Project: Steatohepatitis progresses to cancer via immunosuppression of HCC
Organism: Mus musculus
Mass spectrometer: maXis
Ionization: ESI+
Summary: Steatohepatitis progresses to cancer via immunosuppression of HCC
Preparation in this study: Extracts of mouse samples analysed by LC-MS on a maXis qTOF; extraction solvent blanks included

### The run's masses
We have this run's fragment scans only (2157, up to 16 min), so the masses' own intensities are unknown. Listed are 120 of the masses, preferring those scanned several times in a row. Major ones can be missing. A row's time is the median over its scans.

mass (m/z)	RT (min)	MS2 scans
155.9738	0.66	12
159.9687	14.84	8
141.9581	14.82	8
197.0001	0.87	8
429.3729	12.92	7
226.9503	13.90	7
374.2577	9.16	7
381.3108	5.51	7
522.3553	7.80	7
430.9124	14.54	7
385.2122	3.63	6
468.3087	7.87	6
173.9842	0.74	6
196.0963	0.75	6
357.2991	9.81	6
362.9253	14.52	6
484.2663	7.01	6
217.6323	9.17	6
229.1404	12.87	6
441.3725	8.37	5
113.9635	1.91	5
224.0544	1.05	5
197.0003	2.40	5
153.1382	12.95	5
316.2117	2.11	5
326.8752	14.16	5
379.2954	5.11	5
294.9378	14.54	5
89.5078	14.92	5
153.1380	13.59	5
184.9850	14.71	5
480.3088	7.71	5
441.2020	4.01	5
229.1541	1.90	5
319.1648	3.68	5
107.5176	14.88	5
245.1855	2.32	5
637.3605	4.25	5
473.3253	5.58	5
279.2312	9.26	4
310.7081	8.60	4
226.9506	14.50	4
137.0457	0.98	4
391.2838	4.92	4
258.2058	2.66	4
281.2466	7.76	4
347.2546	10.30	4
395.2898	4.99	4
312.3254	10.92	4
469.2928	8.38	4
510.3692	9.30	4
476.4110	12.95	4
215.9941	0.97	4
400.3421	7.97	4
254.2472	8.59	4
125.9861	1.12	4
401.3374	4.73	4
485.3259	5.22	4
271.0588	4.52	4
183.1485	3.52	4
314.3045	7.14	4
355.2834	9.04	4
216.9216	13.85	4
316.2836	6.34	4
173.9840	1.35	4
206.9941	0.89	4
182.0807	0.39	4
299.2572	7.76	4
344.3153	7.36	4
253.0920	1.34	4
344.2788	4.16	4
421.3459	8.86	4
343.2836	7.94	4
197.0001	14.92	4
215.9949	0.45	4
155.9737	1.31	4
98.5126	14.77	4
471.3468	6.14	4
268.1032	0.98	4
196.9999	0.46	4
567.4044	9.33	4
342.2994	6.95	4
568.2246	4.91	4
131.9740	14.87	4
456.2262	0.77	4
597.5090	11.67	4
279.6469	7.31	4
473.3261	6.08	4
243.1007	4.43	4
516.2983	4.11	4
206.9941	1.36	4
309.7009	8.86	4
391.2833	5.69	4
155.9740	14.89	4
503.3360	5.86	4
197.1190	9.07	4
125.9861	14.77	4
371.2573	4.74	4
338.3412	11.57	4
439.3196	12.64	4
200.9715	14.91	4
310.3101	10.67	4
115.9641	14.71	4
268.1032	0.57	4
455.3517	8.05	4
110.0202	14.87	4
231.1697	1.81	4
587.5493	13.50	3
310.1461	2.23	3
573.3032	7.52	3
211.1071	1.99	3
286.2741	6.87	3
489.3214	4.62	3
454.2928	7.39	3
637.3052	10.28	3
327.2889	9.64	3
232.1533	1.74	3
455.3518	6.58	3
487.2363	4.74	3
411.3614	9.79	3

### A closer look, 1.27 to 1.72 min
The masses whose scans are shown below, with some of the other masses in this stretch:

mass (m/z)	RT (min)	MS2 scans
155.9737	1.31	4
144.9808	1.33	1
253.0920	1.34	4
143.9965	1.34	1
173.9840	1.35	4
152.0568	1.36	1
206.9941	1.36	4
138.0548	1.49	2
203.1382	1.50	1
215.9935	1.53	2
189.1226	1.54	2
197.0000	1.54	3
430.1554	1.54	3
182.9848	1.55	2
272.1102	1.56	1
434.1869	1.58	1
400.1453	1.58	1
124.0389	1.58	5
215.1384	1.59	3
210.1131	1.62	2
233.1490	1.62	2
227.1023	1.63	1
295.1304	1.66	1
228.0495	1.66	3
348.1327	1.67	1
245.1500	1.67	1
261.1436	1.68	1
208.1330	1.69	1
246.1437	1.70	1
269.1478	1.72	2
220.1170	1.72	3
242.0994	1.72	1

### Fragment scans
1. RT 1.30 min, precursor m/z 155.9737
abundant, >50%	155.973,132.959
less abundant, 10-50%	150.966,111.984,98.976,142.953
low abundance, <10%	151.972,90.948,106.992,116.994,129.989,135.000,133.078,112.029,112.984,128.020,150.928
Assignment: Reads as inorganic or metal-containing ion. (p = 0.80)

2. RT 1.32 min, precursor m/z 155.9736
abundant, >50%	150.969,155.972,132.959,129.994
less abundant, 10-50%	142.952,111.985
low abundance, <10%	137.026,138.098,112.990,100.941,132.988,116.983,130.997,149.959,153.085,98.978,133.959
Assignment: Reads as inorganic or metal-containing ion. (p = 0.80)

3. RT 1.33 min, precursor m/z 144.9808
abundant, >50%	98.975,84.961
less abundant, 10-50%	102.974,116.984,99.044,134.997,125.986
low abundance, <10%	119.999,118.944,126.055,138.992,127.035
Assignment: Reads as inorganic or metal-containing ion. (p = 0.80)

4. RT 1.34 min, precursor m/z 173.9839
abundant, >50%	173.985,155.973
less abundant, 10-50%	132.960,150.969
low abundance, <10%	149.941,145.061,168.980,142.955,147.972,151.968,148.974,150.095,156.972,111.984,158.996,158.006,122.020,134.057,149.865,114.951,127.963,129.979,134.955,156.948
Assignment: Reads as inorganic or metal-containing ion. (p = 0.80)

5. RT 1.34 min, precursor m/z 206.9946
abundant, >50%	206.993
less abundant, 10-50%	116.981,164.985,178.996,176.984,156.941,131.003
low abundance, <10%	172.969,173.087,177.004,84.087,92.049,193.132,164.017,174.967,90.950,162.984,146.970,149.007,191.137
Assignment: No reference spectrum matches. Formula: undetermined. Precursor loses CH2O to 176.984, C2H2O to 164.985.

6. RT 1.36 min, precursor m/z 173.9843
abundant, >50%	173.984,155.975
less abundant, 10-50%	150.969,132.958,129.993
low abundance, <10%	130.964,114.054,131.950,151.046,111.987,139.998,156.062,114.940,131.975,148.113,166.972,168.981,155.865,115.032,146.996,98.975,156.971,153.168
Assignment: Reads as inorganic or metal-containing ion. (p = 0.80)

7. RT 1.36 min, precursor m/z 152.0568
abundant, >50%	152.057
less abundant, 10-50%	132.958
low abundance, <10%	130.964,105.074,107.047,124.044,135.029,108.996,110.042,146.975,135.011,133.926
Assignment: Ion formula C5H6N5O+; adduct and structure open. This scan alone may not settle the call.

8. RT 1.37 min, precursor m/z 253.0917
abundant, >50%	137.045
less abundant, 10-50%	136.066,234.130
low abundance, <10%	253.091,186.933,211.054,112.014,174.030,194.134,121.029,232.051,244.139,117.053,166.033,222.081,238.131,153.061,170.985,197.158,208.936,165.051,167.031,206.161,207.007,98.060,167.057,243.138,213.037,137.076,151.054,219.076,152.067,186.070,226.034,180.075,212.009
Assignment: Tentatively Deoxyinosine, O=c1[nH]cnc2c1ncn2C1CC(O)C(CO)O1 or a related isomer (C10H12N4O4, [M+H]+). This scan alone may not settle the call. (p = 0.52).
Ranked candidates for C10H12N4O4 [M+H]+:
  32% Deoxyinosine, O=c1[nH]cnc2c1ncn2C1CC(O)C(CO)O1
  5% O=c1[nH]cnc2c1ncn2C1OC(CO)CC1O
  63% not listed
Fragment ions:
  253.091 C10H13N4O4+ (precursor)
  167.057 C6H7N4O2+ loss of C4H6O2
  137.045 C5H5N4O+
  121.029 C7H5O2+
  112.014 C3H2N3O2+
  98.060 C5H8NO+

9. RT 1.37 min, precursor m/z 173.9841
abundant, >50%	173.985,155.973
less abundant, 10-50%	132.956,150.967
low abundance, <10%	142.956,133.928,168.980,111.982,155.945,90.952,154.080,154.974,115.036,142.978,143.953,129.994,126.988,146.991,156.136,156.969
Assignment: Reads as inorganic or metal-containing ion. (p = 0.80)

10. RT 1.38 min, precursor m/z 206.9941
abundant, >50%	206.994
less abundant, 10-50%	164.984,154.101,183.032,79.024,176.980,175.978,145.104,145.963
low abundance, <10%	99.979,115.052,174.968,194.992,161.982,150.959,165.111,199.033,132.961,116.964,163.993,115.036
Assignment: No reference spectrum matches. Formula: undetermined. Precursor loses CH4O to 174.968, C2H2O to 164.984.

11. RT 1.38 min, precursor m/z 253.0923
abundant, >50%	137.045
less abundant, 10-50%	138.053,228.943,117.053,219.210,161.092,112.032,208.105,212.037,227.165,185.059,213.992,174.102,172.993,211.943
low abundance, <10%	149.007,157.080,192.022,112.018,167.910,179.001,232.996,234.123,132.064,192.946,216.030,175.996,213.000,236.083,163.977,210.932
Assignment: Tentatively Deoxyinosine, O=c1[nH]cnc2c1ncn2C1CC(O)C(CO)O1 (C10H12N4O4, [M+H]+).

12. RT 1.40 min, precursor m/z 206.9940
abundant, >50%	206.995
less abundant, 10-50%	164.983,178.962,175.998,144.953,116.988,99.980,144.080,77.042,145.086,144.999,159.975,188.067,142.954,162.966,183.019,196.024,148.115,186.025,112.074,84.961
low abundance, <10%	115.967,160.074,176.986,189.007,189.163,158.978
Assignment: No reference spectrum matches. Formula: undetermined. Precursor loses C2H4 to 178.962, C2H2O to 164.983.

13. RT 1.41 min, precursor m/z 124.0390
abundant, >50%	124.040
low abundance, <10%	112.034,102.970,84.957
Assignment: Ion formula probably C6H6NO2+.

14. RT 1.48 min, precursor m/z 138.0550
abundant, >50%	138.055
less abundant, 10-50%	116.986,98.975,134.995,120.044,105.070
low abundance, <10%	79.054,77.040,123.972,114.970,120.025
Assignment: Ion formula probably C7H8NO2+.

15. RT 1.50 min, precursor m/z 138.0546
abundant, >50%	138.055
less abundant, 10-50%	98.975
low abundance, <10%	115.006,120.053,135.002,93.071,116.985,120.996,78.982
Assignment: Ion formula probably C7H8NO2+.

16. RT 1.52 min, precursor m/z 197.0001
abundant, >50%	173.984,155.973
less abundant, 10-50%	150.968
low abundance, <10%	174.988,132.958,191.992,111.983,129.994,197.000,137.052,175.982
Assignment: Reads as inorganic or metal-containing ion. (p = 0.80)

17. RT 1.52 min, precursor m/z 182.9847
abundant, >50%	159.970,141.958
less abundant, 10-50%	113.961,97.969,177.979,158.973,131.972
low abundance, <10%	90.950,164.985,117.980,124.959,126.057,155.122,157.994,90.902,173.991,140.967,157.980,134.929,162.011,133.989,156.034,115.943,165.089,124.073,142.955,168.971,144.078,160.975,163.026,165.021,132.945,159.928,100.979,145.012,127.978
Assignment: Reads as inorganic or metal-containing ion. (p = 0.80)

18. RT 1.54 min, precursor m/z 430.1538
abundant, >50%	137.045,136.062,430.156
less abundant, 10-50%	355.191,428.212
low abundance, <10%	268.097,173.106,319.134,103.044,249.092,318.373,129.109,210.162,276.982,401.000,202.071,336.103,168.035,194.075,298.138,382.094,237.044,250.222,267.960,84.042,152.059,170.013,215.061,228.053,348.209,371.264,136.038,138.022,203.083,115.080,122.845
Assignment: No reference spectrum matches. Formula: undetermined.

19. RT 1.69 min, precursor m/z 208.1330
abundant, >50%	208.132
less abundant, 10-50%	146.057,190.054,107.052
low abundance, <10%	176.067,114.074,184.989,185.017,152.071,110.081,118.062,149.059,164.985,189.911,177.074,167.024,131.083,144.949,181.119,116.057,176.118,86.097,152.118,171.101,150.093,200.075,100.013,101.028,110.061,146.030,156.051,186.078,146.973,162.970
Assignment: Ion formula probably C12H18NO2+.

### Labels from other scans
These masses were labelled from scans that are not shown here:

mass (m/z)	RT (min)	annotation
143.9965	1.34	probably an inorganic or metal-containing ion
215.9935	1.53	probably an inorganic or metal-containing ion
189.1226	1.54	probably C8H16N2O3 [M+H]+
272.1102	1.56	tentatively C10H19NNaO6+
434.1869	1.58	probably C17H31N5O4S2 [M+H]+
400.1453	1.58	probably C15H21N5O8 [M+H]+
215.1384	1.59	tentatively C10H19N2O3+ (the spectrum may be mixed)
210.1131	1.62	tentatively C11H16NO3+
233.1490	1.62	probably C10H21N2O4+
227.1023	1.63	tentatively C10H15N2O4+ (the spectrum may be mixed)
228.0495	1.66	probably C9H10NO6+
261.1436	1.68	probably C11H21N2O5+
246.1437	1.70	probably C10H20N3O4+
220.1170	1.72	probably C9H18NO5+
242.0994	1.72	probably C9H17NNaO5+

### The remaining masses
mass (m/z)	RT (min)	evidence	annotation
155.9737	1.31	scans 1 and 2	probably an inorganic or metal-containing ion
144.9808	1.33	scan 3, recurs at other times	probably an inorganic or metal-containing ion (perhaps background, or a peak's tail)
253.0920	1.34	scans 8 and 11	tentatively Deoxyinosine or an isomer, C10H12N4O4 [M+H]+
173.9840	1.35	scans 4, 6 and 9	probably an inorganic or metal-containing ion
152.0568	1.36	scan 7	probably C5H6N5O+
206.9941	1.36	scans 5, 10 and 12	unlabelled
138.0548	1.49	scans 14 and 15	tentatively C7H8NO2+
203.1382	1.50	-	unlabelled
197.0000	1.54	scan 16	probably an inorganic or metal-containing ion
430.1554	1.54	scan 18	unlabelled
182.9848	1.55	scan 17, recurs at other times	probably an inorganic or metal-containing ion (perhaps background, or a peak's tail)
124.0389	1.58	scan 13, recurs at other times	tentatively C6H6NO2+ (perhaps background, or a peak's tail)
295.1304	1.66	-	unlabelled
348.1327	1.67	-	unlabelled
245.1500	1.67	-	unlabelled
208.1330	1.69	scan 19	tentatively C12H18NO2+
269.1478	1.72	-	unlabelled